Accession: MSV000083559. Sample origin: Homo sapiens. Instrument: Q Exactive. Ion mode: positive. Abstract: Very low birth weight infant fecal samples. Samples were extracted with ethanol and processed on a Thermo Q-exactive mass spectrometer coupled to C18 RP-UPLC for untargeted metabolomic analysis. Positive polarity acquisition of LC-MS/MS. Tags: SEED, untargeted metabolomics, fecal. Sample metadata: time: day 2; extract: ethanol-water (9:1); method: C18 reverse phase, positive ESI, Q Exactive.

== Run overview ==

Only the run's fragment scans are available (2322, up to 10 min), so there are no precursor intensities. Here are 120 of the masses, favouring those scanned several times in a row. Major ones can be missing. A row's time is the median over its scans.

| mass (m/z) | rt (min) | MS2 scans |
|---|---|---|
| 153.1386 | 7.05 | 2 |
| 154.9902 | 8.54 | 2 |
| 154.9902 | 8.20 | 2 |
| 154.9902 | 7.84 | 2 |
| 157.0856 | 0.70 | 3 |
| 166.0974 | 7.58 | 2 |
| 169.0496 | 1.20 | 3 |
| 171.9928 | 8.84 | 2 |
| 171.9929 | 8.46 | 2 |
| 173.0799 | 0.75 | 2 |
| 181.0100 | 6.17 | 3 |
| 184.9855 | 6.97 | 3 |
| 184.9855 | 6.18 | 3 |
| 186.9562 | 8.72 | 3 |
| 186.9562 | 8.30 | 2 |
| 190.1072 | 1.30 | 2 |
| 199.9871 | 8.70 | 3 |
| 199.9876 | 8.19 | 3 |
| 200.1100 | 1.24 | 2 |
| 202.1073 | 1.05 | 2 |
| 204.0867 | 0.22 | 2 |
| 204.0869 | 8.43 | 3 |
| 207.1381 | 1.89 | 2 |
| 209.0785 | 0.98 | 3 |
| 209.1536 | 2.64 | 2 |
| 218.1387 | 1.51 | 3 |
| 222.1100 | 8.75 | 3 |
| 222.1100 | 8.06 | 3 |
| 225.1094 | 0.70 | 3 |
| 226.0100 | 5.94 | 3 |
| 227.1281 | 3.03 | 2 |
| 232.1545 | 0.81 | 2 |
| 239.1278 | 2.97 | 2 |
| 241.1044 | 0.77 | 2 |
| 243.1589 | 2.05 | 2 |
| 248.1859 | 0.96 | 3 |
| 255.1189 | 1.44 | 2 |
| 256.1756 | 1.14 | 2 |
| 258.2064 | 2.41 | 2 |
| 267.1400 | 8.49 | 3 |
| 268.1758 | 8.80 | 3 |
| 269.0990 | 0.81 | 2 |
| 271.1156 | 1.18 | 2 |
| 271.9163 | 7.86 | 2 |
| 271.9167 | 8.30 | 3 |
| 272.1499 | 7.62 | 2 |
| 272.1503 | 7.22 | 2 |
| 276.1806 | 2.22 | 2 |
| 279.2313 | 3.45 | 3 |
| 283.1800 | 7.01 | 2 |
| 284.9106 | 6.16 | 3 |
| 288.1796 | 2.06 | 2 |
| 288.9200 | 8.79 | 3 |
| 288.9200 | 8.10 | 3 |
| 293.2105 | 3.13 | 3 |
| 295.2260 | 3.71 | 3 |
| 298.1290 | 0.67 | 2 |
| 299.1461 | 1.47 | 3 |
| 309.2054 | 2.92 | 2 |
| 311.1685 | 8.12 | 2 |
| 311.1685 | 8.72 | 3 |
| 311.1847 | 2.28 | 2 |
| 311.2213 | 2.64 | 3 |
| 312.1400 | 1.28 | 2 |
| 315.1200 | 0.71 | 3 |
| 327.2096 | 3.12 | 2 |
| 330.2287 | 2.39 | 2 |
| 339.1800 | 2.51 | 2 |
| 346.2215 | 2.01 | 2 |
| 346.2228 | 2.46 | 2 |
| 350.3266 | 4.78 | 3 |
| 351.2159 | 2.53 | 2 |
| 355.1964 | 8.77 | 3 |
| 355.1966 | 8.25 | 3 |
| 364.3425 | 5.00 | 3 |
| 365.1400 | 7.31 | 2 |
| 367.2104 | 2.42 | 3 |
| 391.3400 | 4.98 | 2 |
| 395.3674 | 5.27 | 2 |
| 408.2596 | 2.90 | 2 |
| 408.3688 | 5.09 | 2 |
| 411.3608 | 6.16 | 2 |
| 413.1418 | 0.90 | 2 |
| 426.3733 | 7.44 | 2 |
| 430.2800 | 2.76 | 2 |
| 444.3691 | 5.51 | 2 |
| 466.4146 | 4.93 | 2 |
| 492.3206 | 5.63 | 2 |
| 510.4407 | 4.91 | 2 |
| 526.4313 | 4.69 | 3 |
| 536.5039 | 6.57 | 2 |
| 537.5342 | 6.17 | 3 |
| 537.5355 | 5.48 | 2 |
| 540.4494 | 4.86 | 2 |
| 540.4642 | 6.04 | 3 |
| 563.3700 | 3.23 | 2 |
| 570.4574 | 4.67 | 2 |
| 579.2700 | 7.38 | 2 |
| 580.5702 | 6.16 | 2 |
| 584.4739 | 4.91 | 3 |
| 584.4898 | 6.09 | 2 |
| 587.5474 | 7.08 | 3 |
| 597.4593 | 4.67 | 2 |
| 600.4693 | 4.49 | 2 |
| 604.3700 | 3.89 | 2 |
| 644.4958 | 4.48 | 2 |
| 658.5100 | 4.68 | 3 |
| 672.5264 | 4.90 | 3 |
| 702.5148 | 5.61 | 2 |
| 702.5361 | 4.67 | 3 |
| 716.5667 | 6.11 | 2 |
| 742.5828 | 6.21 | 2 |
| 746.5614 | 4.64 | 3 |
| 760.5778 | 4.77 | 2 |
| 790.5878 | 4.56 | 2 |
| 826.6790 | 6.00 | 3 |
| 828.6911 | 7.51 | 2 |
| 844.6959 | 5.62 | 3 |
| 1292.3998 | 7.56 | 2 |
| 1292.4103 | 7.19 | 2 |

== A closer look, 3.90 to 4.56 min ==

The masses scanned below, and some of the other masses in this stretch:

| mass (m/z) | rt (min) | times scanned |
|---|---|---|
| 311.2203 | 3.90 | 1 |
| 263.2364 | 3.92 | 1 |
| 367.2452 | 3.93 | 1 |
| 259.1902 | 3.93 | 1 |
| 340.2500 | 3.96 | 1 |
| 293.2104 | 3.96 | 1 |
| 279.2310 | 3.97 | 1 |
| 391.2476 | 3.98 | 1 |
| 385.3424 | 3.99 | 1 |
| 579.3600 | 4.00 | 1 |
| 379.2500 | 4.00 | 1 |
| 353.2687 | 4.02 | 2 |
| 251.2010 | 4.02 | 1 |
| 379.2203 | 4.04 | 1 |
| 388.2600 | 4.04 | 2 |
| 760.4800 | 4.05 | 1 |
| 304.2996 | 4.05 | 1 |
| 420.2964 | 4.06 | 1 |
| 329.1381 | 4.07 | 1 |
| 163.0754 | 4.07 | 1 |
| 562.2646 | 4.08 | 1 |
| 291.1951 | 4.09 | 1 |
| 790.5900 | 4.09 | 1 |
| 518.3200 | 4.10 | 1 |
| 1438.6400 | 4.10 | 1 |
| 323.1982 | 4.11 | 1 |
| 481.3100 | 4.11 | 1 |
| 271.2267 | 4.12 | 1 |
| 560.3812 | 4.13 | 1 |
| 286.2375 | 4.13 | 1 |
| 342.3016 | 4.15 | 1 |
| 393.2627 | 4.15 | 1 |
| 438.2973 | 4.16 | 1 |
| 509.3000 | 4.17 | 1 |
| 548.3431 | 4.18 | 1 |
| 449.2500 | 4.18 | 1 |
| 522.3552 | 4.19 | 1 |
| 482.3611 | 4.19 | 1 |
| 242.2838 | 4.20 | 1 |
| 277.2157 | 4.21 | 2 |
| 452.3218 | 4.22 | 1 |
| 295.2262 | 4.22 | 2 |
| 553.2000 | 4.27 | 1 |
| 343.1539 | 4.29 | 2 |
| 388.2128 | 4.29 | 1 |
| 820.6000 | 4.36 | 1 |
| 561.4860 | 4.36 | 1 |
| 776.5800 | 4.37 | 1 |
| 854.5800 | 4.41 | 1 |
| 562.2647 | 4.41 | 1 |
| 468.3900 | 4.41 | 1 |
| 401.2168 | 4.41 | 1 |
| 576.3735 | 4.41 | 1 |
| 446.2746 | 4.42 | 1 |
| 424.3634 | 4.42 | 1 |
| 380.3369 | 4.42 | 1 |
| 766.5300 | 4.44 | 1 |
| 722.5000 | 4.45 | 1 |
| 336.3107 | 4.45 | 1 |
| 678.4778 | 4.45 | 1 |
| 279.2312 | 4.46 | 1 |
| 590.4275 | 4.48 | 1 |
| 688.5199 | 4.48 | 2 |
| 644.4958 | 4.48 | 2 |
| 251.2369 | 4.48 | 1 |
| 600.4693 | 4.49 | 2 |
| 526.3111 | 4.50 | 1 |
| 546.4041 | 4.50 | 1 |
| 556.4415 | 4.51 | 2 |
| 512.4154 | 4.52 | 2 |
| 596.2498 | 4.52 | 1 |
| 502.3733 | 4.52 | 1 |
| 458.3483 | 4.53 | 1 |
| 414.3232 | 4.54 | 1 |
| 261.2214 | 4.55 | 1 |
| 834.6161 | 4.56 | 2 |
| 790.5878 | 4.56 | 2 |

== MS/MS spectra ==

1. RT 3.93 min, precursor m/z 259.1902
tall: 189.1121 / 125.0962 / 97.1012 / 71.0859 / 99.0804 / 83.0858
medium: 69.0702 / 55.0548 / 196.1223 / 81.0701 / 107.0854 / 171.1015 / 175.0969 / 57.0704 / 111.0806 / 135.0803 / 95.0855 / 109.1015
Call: C14H27O4+; most likely C14H26O4 as [M+H]+. No structure assigned. Confidence 0.93. Likely class: Fatty Acyls.
Ranked candidates for C14H26O4 [M+H]+:
- 9-(3-methylbutoxy)-9-oxononanoic acid, CC(C)CCOC(=O)CCCCCCCC(=O)O, p=34%
- 9-oxo-9-pentoxynonanoic acid, CCCCCOC(=O)CCCCCCCC(=O)O, p=14%
- 8-hexanoyloxyoctanoic acid, CCCCCC(=O)OCCCCCCCC(=O)O (in silico), p=4%
- other, p=48%
Peak assignments:
- 55.0548 = C4H7+
- 57.0704 = C4H9+
- 69.0702 = C5H9+
- 71.0859 = C5H11+
- 81.0701 = C6H9+
- 83.0858 = C6H11+
- 95.0855 = C7H11+
- 97.1012 = C7H13+
- 99.0804 = C6H11O+
- 107.0854 = C8H11+
- 109.1015 = C8H13+
- 111.0806 = C7H11O+
- 125.0962 = C8H13O+
- 135.0803 = C9H11O+
- 171.1015 = C9H15O3+ loss of C5H12O
- 175.0969 = C8H15O4+ loss of C6H12
- 189.1121 = C9H17O4+ loss of C5H10

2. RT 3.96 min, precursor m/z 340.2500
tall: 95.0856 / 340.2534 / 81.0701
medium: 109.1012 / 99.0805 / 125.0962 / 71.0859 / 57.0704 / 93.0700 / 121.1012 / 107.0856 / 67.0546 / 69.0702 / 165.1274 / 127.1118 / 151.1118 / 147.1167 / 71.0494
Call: The ion is C19H34NO4+. This ion alone may not settle the call. Confidence 0.92.
Peak assignments:
- 57.0704 = C4H9+
- 67.0546 = C5H7+
- 69.0702 = C5H9+
- 71.0494 = C4H7O+
- 71.0859 = C5H11+
- 81.0701 = C6H9+
- 93.0700 = C7H9+
- 95.0856 = C7H11+
- 99.0805 = C6H11O+
- 107.0856 = C8H11+
- 109.1012 = C8H13+
- 121.1012 = C9H13+
- 125.0962 = C8H13O+
- 127.1118 = C8H15O+
- 147.1167 = C11H15+
- 151.1118 = C10H15O+
- 165.1274 = C11H17O+

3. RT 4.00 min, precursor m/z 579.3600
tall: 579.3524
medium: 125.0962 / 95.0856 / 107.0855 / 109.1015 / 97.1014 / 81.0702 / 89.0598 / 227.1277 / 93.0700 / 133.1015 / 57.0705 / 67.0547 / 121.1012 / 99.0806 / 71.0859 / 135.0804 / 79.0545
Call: Low-mass fragments fit 133.1015 C10H13+, 121.1012 C9H13+, 109.1015 C8H13+, 107.0855 C8H11+, 97.1014 C7H13+, 95.0856 C7H11+, 93.0700 C7H9+, 89.0598 C4H9O2+, 81.0702 C6H9+, 79.0545 C6H7+, 71.0859 C5H11+, 67.0547 C5H7+, 57.0705 C4H9+. Often a marker: 89.0598 (polyethylene glycol unit); isomers are possible. Tentative formulas, best first: C36H52O4P+ 0.14. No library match.

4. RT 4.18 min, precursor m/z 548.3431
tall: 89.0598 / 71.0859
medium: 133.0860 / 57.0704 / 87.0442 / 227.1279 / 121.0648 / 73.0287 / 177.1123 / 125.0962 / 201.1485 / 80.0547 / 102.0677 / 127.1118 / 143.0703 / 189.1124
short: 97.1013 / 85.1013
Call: C27H50NO10+; most likely C27H46O10 as [M+NH4]+. No structure assigned. Confidence 0.71.
Peak assignments:
- 57.0704 = C4H9+
- 71.0859 = C5H11+
- 73.0287 = C3H5O2+
- 85.1013 = C6H13+
- 87.0442 = C4H7O2+
- 89.0598 = C4H9O2+
- 97.1013 = C7H13+
- 121.0648 = C8H9O+
- 125.0962 = C8H13O+
- 127.1118 = C8H15O+
- 133.0860 = C6H13O3+
- 143.0703 = C7H11O3+
- 177.1123 = C8H17O4+
- 189.1124 = C9H17O4+
- 201.1485 = C11H21O3+
- 227.1279 = C12H19O4+

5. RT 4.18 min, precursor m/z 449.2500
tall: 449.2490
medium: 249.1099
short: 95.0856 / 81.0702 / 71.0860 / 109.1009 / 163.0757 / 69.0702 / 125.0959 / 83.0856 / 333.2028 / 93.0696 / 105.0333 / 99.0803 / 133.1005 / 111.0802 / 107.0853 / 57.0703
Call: C23H38NaO7+; most likely C23H38O7 as [M+Na]+. No structure assigned. This ion alone may not settle the call. Confidence 0.87.
Peak assignments:
- 57.0703 = C4H9+
- 69.0702 = C5H9+
- 71.0860 = C5H11+
- 81.0702 = C6H9+
- 83.0856 = C6H11+
- 93.0696 = C7H9+
- 95.0856 = C7H11+
- 99.0803 = C6H11O+
- 105.0333 = C7H5O+
- 107.0853 = C8H11+
- 109.1009 = C8H13+
- 111.0802 = C7H11O+
- 125.0959 = C8H13O+
- 133.1005 = C10H13+
- 163.0757 = C10H11O2+
- 249.1099 = C12H18NaO4+
- 333.2028 = C18H30NaO4+
- 449.2490 = C23H38NaO7+ (precursor)

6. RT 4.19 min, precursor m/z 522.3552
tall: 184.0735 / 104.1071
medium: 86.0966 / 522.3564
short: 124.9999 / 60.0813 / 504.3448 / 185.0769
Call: LPC 18:1, C26H52NO7P, [M+H]+; lysophosphatidylcholine by its class-specific fragments.
Peak assignments:
- 60.0813 = C3H10N+
- 86.0966 = C5H12N+
- 104.1071 = C5H14NO+
- 124.9999 = C2H6O4P+
- 184.0735 = C5H15NO4P+
- 504.3448 = C26H51NO6P+ loss of H2O
- 522.3564 = C26H53NO7P+ (precursor)

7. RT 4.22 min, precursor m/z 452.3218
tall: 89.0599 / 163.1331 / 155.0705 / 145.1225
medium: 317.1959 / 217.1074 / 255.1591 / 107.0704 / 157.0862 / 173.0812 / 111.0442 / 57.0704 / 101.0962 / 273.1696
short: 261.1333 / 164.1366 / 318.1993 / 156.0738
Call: Likely Bis[2-(2-butoxyethoxy)ethyl] hexandioate, CCCCOCCOCCOC(=O)CCCCC(=O)OCCOCCOCCCC (C22H42O8, [M+NH4]+). Confidence 0.71.
Ranked candidates for C22H42O8 [M+NH4]+:
- Bis[2-(2-butoxyethoxy)ethyl] hexandioate, CCCCOCCOCCOC(=O)CCCCC(=O)OCCOCCOCCCC, p=71%
- bis[2-(2-butoxyethoxy)ethyl] 2-propylpropanedioate, CCCCOCCOCCOC(=O)C(CCC)C(=O)OCCOCCOCCCC, p=3%
- other, p=26%
Peak assignments:
- 57.0704 = C4H9+
- 89.0599 = C4H9O2+
- 101.0962 = C6H13O+
- 107.0704 = C4H11O3+
- 111.0442 = C6H7O2+
- 145.1225 = C8H17O2+
- 155.0705 = C8H11O3+
- 157.0862 = C8H13O3+
- 163.1331 = C8H19O3+
- 173.0812 = C8H13O4+
- 217.1074 = C10H17O5+

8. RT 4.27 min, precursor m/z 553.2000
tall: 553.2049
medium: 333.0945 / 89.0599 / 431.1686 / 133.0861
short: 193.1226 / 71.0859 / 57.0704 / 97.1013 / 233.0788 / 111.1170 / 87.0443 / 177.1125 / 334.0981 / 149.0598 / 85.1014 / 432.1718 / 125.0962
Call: Low-mass fragments fit 111.1170 C8H15+, 97.1013 C7H13+, 89.0599 C4H9O2+, 87.0443 C4H7O2+, 85.1014 C6H13+, 71.0859 C5H11+, 57.0704 C4H9+. Often a marker: 89.0599 (polyethylene glycol unit); isomers are possible. Formula: undetermined. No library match.

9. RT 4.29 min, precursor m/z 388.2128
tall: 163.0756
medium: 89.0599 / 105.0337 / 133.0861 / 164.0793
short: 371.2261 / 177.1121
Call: Best ion formula, uncertain: C22H30NO5+. Confidence 0.71.
Peak assignments:
- 105.0337 = C7H5O+
- 163.0756 = C10H11O2+

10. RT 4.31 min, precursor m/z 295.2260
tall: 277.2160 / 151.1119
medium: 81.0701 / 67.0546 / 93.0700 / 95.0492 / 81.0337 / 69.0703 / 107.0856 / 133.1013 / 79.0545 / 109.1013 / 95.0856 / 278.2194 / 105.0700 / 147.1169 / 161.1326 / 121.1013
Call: A weak lead: FA 18:3;O, C18H30O3, [M+H]+. Confidence 0.56.
Peak assignments:
- 67.0546 = C5H7+
- 69.0703 = C5H9+
- 79.0545 = C6H7+
- 81.0337 = C5H5O+
- 81.0701 = C6H9+
- 93.0700 = C7H9+
- 95.0492 = C6H7O+
- 95.0856 = C7H11+
- 105.0700 = C8H9+
- 107.0856 = C8H11+
- 109.1013 = C8H13+
- 121.1013 = C9H13+
- 133.1013 = C10H13+
- 147.1169 = C11H15+
- 151.1119 = C10H15O+
- 161.1326 = C12H17+
- 277.2160 = C18H29O2+ loss of H2O

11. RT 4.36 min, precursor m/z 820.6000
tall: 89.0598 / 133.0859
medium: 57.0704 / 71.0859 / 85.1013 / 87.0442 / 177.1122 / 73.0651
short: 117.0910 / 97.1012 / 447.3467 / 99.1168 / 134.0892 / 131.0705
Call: C40H86NO15+; most likely C40H82O15 as [M+NH4]+. No structure assigned. Confidence 0.88.
Ranked candidates for C40H82O15 [M+NH4]+:
- CCCCCCCCCCCCOCCOCCOCCOCCOCCOCCOCCOCCOCCOCCOCCOCCOCCOCCO, p=42%
- other, p=58%
Peak assignments:
- 57.0704 = C4H9+
- 71.0859 = C5H11+
- 73.0651 = C4H9O+
- 85.1013 = C6H13+
- 87.0442 = C4H7O2+
- 89.0598 = C4H9O2+
- 97.1012 = C7H13+
- 99.1168 = C7H15+
- 117.0910 = C6H13O2+
- 131.0705 = C6H11O3+
- 133.0859 = C6H13O3+
- 177.1122 = C8H17O4+
- 447.3467 = C28H47O4+

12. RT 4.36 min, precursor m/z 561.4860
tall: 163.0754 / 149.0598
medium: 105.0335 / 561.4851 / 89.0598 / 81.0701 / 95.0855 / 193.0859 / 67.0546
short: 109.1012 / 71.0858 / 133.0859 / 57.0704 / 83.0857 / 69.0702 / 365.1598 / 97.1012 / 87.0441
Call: Best ion formula, uncertain: C36H65O4+. Confidence 0.56.
Peak assignments:
- 57.0704 = C4H9+
- 67.0546 = C5H7+
- 69.0702 = C5H9+
- 71.0858 = C5H11+
- 81.0701 = C6H9+
- 83.0857 = C6H11+
- 87.0441 = C4H7O2+
- 95.0855 = C7H11+
- 97.1012 = C7H13+
- 105.0335 = C7H5O+
- 109.1012 = C8H13+
- 149.0598 = C9H9O2+
- 163.0754 = C10H11O2+
- 193.0859 = C11H13O3+
- 561.4851 = C36H65O4+ (precursor)

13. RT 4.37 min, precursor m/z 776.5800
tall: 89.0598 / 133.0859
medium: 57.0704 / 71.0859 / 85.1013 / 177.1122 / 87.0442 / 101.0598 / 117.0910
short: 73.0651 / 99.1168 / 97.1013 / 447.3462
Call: C38H82NO14+; most likely C38H78O14 as [M+NH4]+. No structure assigned. Confidence 0.85. Likely class: Organooxygen compounds.
Peak assignments:
- 57.0704 = C4H9+
- 71.0859 = C5H11+
- 73.0651 = C4H9O+
- 85.1013 = C6H13+
- 87.0442 = C4H7O2+
- 89.0598 = C4H9O2+
- 97.1013 = C7H13+
- 99.1168 = C7H15+
- 101.0598 = C5H9O2+
- 117.0910 = C6H13O2+
- 133.0859 = C6H13O3+
- 177.1122 = C8H17O4+

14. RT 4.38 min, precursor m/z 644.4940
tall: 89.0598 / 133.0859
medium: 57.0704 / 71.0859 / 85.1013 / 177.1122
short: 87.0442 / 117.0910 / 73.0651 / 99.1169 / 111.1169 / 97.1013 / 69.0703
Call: [M+NH4]+ of C32H66O11; a weak lead is CCCCCCCCCCCCOCCOCCOCCOCCOCCOCCOCCOCCOCCOCCO or something close to it. Confidence 0.54. Likely class: Organooxygen compounds.
Peak assignments:
- 57.0704 = C4H9+
- 69.0703 = C5H9+
- 71.0859 = C5H11+
- 73.0651 = C4H9O+
- 85.1013 = C6H13+
- 87.0442 = C4H7O2+
- 89.0598 = C4H9O2+
- 97.1013 = C7H13+
- 99.1169 = C7H15+
- 111.1169 = C8H15+
- 117.0910 = C6H13O2+
- 133.0859 = C6H13O3+
- 177.1122 = C8H17O4+

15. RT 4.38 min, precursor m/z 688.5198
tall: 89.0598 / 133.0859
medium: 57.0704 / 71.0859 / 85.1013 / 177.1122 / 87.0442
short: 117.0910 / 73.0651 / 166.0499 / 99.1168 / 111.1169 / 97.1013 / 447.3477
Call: [M+NH4]+ of C34H70O12; a weak lead is CCCCCCCCCCCCOCCOCCOCCOCCOCCOCCOCCOCCOCCOCCOCCO or something close to it. Confidence 0.57. Likely class: Organooxygen compounds.
Peak assignments:
- 57.0704 = C4H9+
- 71.0859 = C5H11+
- 73.0651 = C4H9O+
- 85.1013 = C6H13+
- 87.0442 = C4H7O2+
- 89.0598 = C4H9O2+
- 97.1013 = C7H13+
- 99.1168 = C7H15+
- 111.1169 = C8H15+
- 117.0910 = C6H13O2+
- 133.0859 = C6H13O3+
- 166.0499 = C8H8NO3+
- 177.1122 = C8H17O4+

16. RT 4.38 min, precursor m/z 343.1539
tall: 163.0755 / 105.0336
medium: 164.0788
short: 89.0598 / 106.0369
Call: [M+H]+ of C20H22O5; best candidate, uncertain: Di(propylene glycol) dibenzoate, CC(COCC(C)OC(=O)c1ccccc1)OC(=O)c1ccccc1. Confidence 0.61.
Ranked candidates for C20H22O5 [M+H]+:
- Di(propylene glycol) dibenzoate, CC(COCC(C)OC(=O)c1ccccc1)OC(=O)c1ccccc1, p=61%
- 2-(2-benzoyloxypropoxy)propyl benzoate, CC(COC(=O)c1ccccc1)OCC(C)OC(=O)c1ccccc1, p=11%
- 3-(3-benzoyloxypropoxy)propyl benzoate, O=C(OCCCOCCCOC(=O)c1ccccc1)c1ccccc1, p=10%
- 2-(1-benzoyloxypropan-2-yloxy)propyl benzoate, CC(COC(=O)c1ccccc1)OC(C)COC(=O)c1ccccc1, p=9%
- other, p=9%
Peak assignments:
- 105.0336 = C7H5O+
- 163.0755 = C10H11O2+

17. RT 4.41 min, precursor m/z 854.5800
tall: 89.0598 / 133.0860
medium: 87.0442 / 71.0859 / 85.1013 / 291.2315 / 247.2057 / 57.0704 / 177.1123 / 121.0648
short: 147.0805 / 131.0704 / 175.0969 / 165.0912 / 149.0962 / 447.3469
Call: [M+NH4]+ of C43H80O15; a weak lead is CCCCCCCCCc1ccc(OCCOCCOCCOCCOCCOCCOCCOCCOCCOCCOCCOCCOCCOCCO)cc1 or something close to it. Confidence 0.52.
Ranked candidates for C43H80O15 [M+NH4]+:
- CCCCCCCCCc1ccc(OCCOCCOCCOCCOCCOCCOCCOCCOCCOCCOCCOCCOCCOCCO)cc1, p=33%
- CCC(C)CCC(CC)c1ccc(OCCOCCOCCOCCOCCOCCOCCOCCOCCOCCOCCOCCOCCOCCO)cc1, p=6%
- CCCCCCC(C)(C)c1ccc(OCCOCCOCCOCCOCCOCCOCCOCCOCCOCCOCCOCCOCCOCCO)cc1, p=4%
- other, p=57%
Peak assignments:
- 57.0704 = C4H9+
- 71.0859 = C5H11+
- 85.1013 = C6H13+
- 87.0442 = C4H7O2+
- 89.0598 = C4H9O2+
- 121.0648 = C8H9O+
- 131.0704 = C6H11O3+
- 133.0860 = C6H13O3+
- 147.0805 = C10H11O+
- 149.0962 = C10H13O+
- 165.0912 = C10H13O2+
- 175.0969 = C8H15O4+
- 177.1123 = C8H17O4+
- 247.2057 = C17H27O+
- 291.2315 = C19H31O2+
- 447.3469 = C28H47O4+

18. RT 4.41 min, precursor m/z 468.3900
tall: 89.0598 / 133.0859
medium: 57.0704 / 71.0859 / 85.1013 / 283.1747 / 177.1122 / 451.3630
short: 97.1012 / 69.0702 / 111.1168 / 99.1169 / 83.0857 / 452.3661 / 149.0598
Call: [M+NH4]+ of C24H50O7; a weak lead is Hexaethylene glycol monododecyl ether, CCCCCCCCCCCCOCCOCCOCCOCCOCCOCCO or something close to it. Confidence 0.57. Likely class: Organooxygen compounds.
Peak assignments:
- 57.0704 = C4H9+
- 69.0702 = C5H9+
- 71.0859 = C5H11+
- 83.0857 = C6H11+
- 85.1013 = C6H13+
- 97.1012 = C7H13+
- 99.1169 = C7H15+
- 111.1168 = C8H15+
- 149.0598 = C9H9O2+
- 283.1747 = C12H27O7+
- 451.3630 = C24H51O7+ loss of NH3

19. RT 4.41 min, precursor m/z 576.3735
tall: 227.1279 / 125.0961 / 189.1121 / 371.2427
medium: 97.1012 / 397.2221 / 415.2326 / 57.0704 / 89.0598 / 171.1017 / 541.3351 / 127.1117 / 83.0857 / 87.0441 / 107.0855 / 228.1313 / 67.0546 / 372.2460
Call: Best ion formula, uncertain: C29H54NO10+.
Peak assignments:
- 57.0704 = C4H9+
- 67.0546 = C5H7+
- 83.0857 = C6H11+
- 87.0441 = C4H7O2+
- 89.0598 = C4H9O2+
- 97.1012 = C7H13+
- 107.0855 = C8H11+
- 125.0961 = C8H13O+
- 127.1117 = C8H15O+
- 171.1017 = C9H15O3+
- 189.1121 = C9H17O4+
- 227.1279 = C12H19O4+
- 371.2427 = C20H35O6+
- 415.2326 = C21H35O8+
- 541.3351 = C29H49O9+ loss of H2O + NH3

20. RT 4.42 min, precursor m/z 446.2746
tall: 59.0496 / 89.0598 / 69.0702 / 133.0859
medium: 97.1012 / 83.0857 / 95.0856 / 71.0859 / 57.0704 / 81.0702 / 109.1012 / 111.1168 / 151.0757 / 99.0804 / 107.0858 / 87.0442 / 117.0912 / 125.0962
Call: Best ion formula, uncertain: C22H40NO8+. Confidence 0.68.
Peak assignments:
- 57.0704 = C4H9+
- 59.0496 = C3H7O+
- 69.0702 = C5H9+
- 71.0859 = C5H11+
- 81.0702 = C6H9+
- 83.0857 = C6H11+
- 87.0442 = C4H7O2+
- 89.0598 = C4H9O2+
- 95.0856 = C7H11+
- 97.1012 = C7H13+
- 99.0804 = C6H11O+
- 107.0858 = C8H11+
- 109.1012 = C8H13+
- 111.1168 = C8H15+
- 117.0912 = C6H13O2+
- 125.0962 = C8H13O+
- 133.0859 = C6H13O3+
- 151.0757 = C9H11O2+

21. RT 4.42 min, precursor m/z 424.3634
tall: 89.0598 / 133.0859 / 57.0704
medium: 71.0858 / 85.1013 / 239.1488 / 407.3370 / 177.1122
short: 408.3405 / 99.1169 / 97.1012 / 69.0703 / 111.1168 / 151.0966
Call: [M+NH4]+ of C22H46O6; a weak lead is Laureth-5, CCCCCCCCCCCCOCCOCCOCCOCCOCCO or something close to it. Confidence 0.69.
Peak assignments:
- 57.0704 = C4H9+
- 69.0703 = C5H9+
- 71.0858 = C5H11+
- 85.1013 = C6H13+
- 97.1012 = C7H13+
- 99.1169 = C7H15+
- 111.1168 = C8H15+
- 151.0966 = C6H15O4+
- 239.1488 = C10H23O6+
- 407.3370 = C22H47O6+ loss of NH3

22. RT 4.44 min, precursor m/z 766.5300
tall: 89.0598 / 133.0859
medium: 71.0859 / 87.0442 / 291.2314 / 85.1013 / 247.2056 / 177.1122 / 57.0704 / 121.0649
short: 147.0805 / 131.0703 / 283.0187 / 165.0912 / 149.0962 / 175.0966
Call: [M+NH4]+ of C39H72O13; a weak lead is CCCCCCCCCc1ccc(OCCOCCOCCOCCOCCOCCOCCOCCOCCOCCOCCOCCO)cc1 or something close to it. Confidence 0.52.
Ranked candidates for C39H72O13 [M+NH4]+:
- CCCCCCCCCc1ccc(OCCOCCOCCOCCOCCOCCOCCOCCOCCOCCOCCOCCO)cc1, p=33%
- CCCCCCC(C)(C)c1ccc(OCCOCCOCCOCCOCCOCCOCCOCCOCCOCCOCCOCCO)cc1, p=4%
- other, p=63%
Peak assignments:
- 57.0704 = C4H9+
- 71.0859 = C5H11+
- 85.1013 = C6H13+
- 87.0442 = C4H7O2+
- 89.0598 = C4H9O2+
- 121.0649 = C8H9O+
- 131.0703 = C6H11O3+
- 133.0859 = C6H13O3+
- 147.0805 = C10H11O+
- 149.0962 = C10H13O+
- 165.0912 = C10H13O2+
- 175.0966 = C8H15O4+
- 177.1122 = C8H17O4+
- 247.2056 = C17H27O+
- 291.2314 = C19H31O2+

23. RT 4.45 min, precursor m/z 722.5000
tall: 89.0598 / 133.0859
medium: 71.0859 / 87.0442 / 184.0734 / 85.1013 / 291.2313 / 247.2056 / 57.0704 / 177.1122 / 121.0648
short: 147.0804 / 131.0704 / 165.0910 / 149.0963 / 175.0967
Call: [M+NH4]+ of C37H68O12; a weak lead is CCCCCCCCCc1ccc(OCCOCCOCCOCCOCCOCCOCCOCCOCCOCCOCCO)cc1 or something close to it. Confidence 0.52. Likely class: Phenol ethers.
Ranked candidates for C37H68O12 [M+NH4]+:
- CCCCCCCCCc1ccc(OCCOCCOCCOCCOCCOCCOCCOCCOCCOCCOCCO)cc1, p=37%
- CCCCCCC(C)(C)c1ccc(OCCOCCOCCOCCOCCOCCOCCOCCOCCOCCOCCO)cc1, p=11%
- CCC(C)CCC(CC)c1ccc(OCCOCCOCCOCCOCCOCCOCCOCCOCCOCCOCCO)cc1, p=6%
- other, p=46%
Peak assignments:
- 57.0704 = C4H9+
- 71.0859 = C5H11+
- 85.1013 = C6H13+
- 87.0442 = C4H7O2+
- 89.0598 = C4H9O2+
- 121.0648 = C8H9O+
- 131.0704 = C6H11O3+
- 133.0859 = C6H13O3+
- 147.0804 = C10H11O+
- 149.0963 = C10H13O+
- 165.0910 = C10H13O2+
- 175.0967 = C8H15O4+
- 177.1122 = C8H17O4+
- 247.2056 = C17H27O+
- 291.2313 = C19H31O2+

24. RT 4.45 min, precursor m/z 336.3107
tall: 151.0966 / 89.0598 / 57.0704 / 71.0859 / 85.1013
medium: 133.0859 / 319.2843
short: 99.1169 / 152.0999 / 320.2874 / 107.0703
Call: [M+NH4]+ of C18H38O4; probably Triethylene Glycol Monododecyl Ether, CCCCCCCCCCCCOCCOCCOCCO or a near isomer. Confidence 0.79.
Peak assignments:
- 57.0704 = C4H9+
- 71.0859 = C5H11+
- 85.1013 = C6H13+
- 99.1169 = C7H15+
- 107.0703 = C4H11O3+
- 151.0966 = C6H15O4+
- 319.2843 = C18H39O4+ loss of NH3

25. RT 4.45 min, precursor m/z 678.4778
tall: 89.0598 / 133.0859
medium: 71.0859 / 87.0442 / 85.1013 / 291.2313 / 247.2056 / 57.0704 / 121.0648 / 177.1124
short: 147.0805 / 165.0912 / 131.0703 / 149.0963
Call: [M+NH4]+ of C35H64O11; a weak lead is CCCCCCCCCc1ccc(OCCOCCOCCOCCOCCOCCOCCOCCOCCOCCO)cc1 or something close to it. Confidence 0.52.
Ranked candidates for C35H64O11 [M+NH4]+:
- CCCCCCCCCc1ccc(OCCOCCOCCOCCOCCOCCOCCOCCOCCOCCO)cc1, p=18%
- CCCCCCC(C)(C)c1ccc(OCCOCCOCCOCCOCCOCCOCCOCCOCCOCCO)cc1, p=14%
- CC(C)CC(C)CC(C)c1ccc(OCCOCCOCCOCCOCCOCCOCCOCCOCCOCCO)cc1, p=6%
- other, p=62%
Peak assignments:
- 57.0704 = C4H9+
- 71.0859 = C5H11+
- 85.1013 = C6H13+
- 87.0442 = C4H7O2+
- 89.0598 = C4H9O2+
- 121.0648 = C8H9O+
- 131.0703 = C6H11O3+
- 133.0859 = C6H13O3+
- 147.0805 = C10H11O+
- 149.0963 = C10H13O+
- 165.0912 = C10H13O2+
- 177.1124 = C8H17O4+
- 247.2056 = C17H27O+
- 291.2313 = C19H31O2+

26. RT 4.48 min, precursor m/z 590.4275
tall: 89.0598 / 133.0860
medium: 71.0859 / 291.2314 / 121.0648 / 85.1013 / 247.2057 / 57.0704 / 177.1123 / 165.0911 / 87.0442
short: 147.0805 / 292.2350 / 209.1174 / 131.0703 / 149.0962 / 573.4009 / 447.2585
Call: [M+NH4]+ of C31H56O9; a weak lead is CCCCCCCCCc1ccc(OCCOCCOCCOCCOCCOCCOCCOCCO)cc1 or something close to it. Confidence 0.52. Likely class: Phenol ethers.
Ranked candidates for C31H56O9 [M+NH4]+:
- CCCCCCCCCc1ccc(OCCOCCOCCOCCOCCOCCOCCOCCO)cc1, p=30%
- CCCCCCC(C)(C)c1ccc(OCCOCCOCCOCCOCCOCCOCCOCCO)cc1, p=20%
- other, p=50%
Peak assignments:
- 57.0704 = C4H9+
- 71.0859 = C5H11+
- 85.1013 = C6H13+
- 87.0442 = C4H7O2+
- 121.0648 = C8H9O+
- 131.0703 = C6H11O3+
- 147.0805 = C10H11O+
- 149.0962 = C10H13O+
- 165.0911 = C10H13O2+
- 209.1174 = C12H17O3+
- 247.2057 = C17H27O+
- 291.2314 = C19H31O2+
- 447.2585 = C22H39O9+
- 573.4009 = C31H57O9+ loss of NH3

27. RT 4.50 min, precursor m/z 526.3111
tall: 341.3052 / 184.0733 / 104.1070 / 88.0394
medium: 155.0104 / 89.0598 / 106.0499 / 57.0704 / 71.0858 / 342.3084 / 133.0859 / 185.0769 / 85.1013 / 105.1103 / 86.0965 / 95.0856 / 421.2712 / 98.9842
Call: A weak lead: LPS 18:0, C24H48NO9P, [M+H]+. This scan alone may not settle the call. Confidence 0.62.
Peak assignments:
- 57.0704 = C4H9+
- 71.0858 = C5H11+
- 85.1013 = C6H13+
- 86.0965 = C5H12N+
- 88.0394 = C3H6NO2+
- 89.0598 = C4H9O2+
- 95.0856 = C7H11+
- 98.9842 = H4O4P+
- 104.1070 = C5H14NO+
- 106.0499 = C3H8NO3+
- 133.0859 = C6H13O3+
- 155.0104 = C3H8O5P+
- 184.0733 = C5H15NO4P+
- 341.3052 = C21H41O3+
- 421.2712 = C21H42O6P+

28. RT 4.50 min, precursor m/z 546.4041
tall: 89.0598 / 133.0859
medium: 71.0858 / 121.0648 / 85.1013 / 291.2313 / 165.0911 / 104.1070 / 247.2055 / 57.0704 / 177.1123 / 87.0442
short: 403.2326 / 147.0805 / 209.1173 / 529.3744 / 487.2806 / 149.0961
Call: [M+NH4]+ of C29H52O8; a weak lead is CCCCCCCCCc1ccc(OCCOCCOCCOCCOCCOCCOCCO)cc1 or something close to it. Confidence 0.52. Likely class: Benzene and substituted derivatives.
Ranked candidates for C29H52O8 [M+NH4]+:
- CCCCCCCCCc1ccc(OCCOCCOCCOCCOCCOCCOCCO)cc1, p=22%
- CCCCCCC(C)(C)c1ccc(OCCOCCOCCOCCOCCOCCOCCO)cc1, p=18%
- other, p=60%
Peak assignments:
- 57.0704 = C4H9+
- 71.0858 = C5H11+
- 85.1013 = C6H13+
- 87.0442 = C4H7O2+
- 121.0648 = C8H9O+
- 147.0805 = C10H11O+
- 149.0961 = C10H13O+
- 165.0911 = C10H13O2+
- 209.1173 = C12H17O3+
- 247.2055 = C17H27O+
- 291.2313 = C19H31O2+
- 403.2326 = C20H35O8+
- 529.3744 = C29H53O8+ loss of NH3

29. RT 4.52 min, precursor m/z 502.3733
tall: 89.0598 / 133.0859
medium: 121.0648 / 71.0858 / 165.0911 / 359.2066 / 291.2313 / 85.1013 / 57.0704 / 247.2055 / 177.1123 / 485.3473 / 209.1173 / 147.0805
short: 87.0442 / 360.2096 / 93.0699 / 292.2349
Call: C27H52NO7+; most likely C27H48O7 as [M+NH4]+. No structure assigned. Confidence 0.98. Likely class: Benzene and substituted derivatives.
Ranked candidates for C27H48O7 [M+NH4]+:
- CCCCCCC(C)(C)c1ccc(OCCOCCOCCOCCOCCOCCO)cc1, p=21%
- CCCCCCCCCc1ccc(OCCOCCOCCOCCOCCOCCO)cc1, p=14%
- other, p=65%
Peak assignments:
- 57.0704 = C4H9+
- 71.0858 = C5H11+
- 85.1013 = C6H13+
- 87.0442 = C4H7O2+
- 93.0699 = C7H9+
- 121.0648 = C8H9O+
- 147.0805 = C10H11O+
- 165.0911 = C10H13O2+
- 209.1173 = C12H17O3+
- 247.2055 = C17H27O+
- 359.2066 = C18H31O7+
- 485.3473 = C27H49O7+ loss of NH3

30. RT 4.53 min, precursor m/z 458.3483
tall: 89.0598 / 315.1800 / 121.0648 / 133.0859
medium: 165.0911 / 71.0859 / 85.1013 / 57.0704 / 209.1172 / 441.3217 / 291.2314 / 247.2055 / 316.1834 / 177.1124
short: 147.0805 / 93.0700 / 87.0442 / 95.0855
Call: C25H48NO6+; most likely C25H44O6 as [M+NH4]+. No structure assigned. Confidence 0.97. Likely class: Benzene and substituted derivatives.
Ranked candidates for C25H44O6 [M+NH4]+:
- CCCCCCC(C)(C)c1ccc(OCCOCCOCCOCCOCCO)cc1, p=28%
- CCCCCCCCCc1ccc(OCCOCCOCCOCCOCCO)cc1, p=14%
- other, p=58%
Peak assignments:
- 57.0704 = C4H9+
- 71.0859 = C5H11+
- 85.1013 = C6H13+
- 87.0442 = C4H7O2+
- 93.0700 = C7H9+
- 95.0855 = C7H11+
- 121.0648 = C8H9O+
- 147.0805 = C10H11O+
- 165.0911 = C10H13O2+
- 209.1172 = C12H17O3+
- 247.2055 = C17H27O+
- 315.1800 = C16H27O6+
- 441.3217 = C25H45O6+ loss of NH3

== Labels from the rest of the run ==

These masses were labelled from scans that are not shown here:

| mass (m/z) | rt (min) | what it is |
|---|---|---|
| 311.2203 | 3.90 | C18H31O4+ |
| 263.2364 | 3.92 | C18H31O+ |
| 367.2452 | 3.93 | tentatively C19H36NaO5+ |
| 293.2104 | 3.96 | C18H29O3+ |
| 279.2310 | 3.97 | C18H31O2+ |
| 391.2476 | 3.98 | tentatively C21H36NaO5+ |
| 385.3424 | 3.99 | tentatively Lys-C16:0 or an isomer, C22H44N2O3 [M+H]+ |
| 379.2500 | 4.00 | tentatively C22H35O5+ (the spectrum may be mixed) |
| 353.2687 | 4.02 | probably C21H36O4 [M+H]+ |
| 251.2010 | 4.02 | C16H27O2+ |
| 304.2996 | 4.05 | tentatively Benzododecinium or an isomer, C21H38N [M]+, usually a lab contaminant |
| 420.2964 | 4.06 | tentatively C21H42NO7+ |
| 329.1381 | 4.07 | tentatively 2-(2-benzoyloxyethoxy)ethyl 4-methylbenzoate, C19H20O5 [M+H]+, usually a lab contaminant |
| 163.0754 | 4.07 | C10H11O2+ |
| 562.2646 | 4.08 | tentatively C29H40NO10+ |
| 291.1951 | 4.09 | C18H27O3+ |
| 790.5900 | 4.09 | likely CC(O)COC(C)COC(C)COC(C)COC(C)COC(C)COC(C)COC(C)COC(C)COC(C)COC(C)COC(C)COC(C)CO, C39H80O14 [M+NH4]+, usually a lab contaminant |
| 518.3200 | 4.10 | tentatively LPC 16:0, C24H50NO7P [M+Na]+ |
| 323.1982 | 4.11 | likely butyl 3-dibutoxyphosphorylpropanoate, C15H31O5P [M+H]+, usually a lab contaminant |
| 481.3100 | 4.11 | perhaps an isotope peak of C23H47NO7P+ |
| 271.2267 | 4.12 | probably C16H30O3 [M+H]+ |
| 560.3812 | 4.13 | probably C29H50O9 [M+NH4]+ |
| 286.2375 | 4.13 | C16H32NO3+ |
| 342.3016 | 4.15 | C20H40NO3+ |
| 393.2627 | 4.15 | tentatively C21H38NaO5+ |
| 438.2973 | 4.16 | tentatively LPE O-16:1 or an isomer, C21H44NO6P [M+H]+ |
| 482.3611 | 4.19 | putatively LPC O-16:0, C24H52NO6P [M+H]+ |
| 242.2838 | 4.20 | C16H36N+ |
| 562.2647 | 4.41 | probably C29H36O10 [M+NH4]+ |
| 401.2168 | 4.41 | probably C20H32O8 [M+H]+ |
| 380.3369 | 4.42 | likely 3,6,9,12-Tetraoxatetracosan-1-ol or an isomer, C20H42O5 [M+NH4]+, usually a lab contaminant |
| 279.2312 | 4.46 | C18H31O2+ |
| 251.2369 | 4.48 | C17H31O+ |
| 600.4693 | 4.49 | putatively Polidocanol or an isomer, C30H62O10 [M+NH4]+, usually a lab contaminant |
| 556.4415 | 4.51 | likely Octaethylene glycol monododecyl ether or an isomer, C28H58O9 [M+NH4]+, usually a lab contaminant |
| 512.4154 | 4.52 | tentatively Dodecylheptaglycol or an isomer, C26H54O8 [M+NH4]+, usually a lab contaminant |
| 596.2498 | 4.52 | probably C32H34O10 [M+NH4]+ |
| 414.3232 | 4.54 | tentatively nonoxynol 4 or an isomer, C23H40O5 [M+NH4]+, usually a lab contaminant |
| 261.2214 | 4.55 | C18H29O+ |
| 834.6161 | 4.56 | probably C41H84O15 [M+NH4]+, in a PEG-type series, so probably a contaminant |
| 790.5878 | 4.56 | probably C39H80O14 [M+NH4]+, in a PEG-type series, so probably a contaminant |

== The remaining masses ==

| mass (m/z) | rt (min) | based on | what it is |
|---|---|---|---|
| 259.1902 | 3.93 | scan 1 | probably C14H26O4 [M+H]+ |
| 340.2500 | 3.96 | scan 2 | probably C19H34NO4+ |
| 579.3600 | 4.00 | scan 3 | unknown |
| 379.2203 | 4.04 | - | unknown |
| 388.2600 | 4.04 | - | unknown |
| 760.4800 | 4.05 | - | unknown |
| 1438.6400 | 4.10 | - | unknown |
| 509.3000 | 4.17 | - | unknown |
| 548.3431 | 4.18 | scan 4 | probably C27H46O10 [M+NH4]+ |
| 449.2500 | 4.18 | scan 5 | probably C23H38O7 [M+Na]+ |
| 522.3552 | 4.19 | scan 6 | LPC 18:1, C26H52NO7P [M+H]+ |
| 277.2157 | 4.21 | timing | probably [M+H-H2O]+ of the molecule that gives 295.2262 (tentatively FA 18:3;O) |
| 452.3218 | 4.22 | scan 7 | likely Bis[2-(2-butoxyethoxy)ethyl] hexandioate, C22H42O8 [M+NH4]+, usually a lab contaminant |
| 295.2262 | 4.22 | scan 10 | tentatively FA 18:3;O, C18H30O3 [M+H]+ |
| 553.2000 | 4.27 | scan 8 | unknown |
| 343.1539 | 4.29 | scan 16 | tentatively Di(propylene glycol) dibenzoate, C20H22O5 [M+H]+, usually a lab contaminant |
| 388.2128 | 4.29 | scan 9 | tentatively C22H30NO5+ |
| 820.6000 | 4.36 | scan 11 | probably C40H82O15 [M+NH4]+ |
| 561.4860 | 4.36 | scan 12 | tentatively C36H65O4+ |
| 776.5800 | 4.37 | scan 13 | probably C38H78O14 [M+NH4]+, in a PEG-type series, so probably a contaminant |
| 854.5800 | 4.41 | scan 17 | tentatively CCCCCCCCCc1ccc(OCCOCCOCCOCCOCCOCCOCCOCCOCCOCCOCCOCCOCCOCCO)cc1 or an isomer, C43H80O15 [M+NH4]+, usually a lab contaminant |
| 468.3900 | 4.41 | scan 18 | tentatively Hexaethylene glycol monododecyl ether or an isomer, C24H50O7 [M+NH4]+, usually a lab contaminant |
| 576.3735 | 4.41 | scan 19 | tentatively C29H54NO10+ |
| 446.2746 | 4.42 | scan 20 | tentatively C22H40NO8+ |
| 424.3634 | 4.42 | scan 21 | tentatively Laureth-5 or an isomer, C22H46O6 [M+NH4]+, usually a lab contaminant |
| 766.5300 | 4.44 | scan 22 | tentatively CCCCCCCCCc1ccc(OCCOCCOCCOCCOCCOCCOCCOCCOCCOCCOCCOCCO)cc1 or an isomer, C39H72O13 [M+NH4]+, usually a lab contaminant |
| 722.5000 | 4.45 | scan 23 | tentatively CCCCCCCCCc1ccc(OCCOCCOCCOCCOCCOCCOCCOCCOCCOCCOCCO)cc1 or an isomer, C37H68O12 [M+NH4]+, usually a lab contaminant |
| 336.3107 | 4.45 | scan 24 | likely Triethylene Glycol Monododecyl Ether or an isomer, C18H38O4 [M+NH4]+, usually a lab contaminant |
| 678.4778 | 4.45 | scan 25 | tentatively CCCCCCCCCc1ccc(OCCOCCOCCOCCOCCOCCOCCOCCOCCOCCO)cc1 or an isomer, C35H64O11 [M+NH4]+, usually a lab contaminant |
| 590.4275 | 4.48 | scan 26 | tentatively CCCCCCCCCc1ccc(OCCOCCOCCOCCOCCOCCOCCOCCO)cc1 or an isomer, C31H56O9 [M+NH4]+, usually a lab contaminant |
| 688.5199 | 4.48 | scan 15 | tentatively CCCCCCCCCCCCOCCOCCOCCOCCOCCOCCOCCOCCOCCOCCOCCO or an isomer, C34H70O12 [M+NH4]+, usually a lab contaminant |
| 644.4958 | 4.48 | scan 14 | tentatively CCCCCCCCCCCCOCCOCCOCCOCCOCCOCCOCCOCCOCCOCCO or an isomer, C32H66O11 [M+NH4]+, usually a lab contaminant |
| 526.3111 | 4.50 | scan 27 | tentatively LPS 18:0, C24H48NO9P [M+H]+ |
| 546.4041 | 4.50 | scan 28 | tentatively CCCCCCCCCc1ccc(OCCOCCOCCOCCOCCOCCOCCO)cc1 or an isomer, C29H52O8 [M+NH4]+, usually a lab contaminant |
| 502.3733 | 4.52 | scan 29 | probably C27H48O7 [M+NH4]+ |
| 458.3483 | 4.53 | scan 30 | probably C25H44O6 [M+NH4]+ |

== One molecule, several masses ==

- At 4.22 min, 2 masses probably come from one molecule, tentatively FA 18:3;O (C18H30O3): 295.2262 [M+H]+ and 277.2157 [M+H-H2O]+.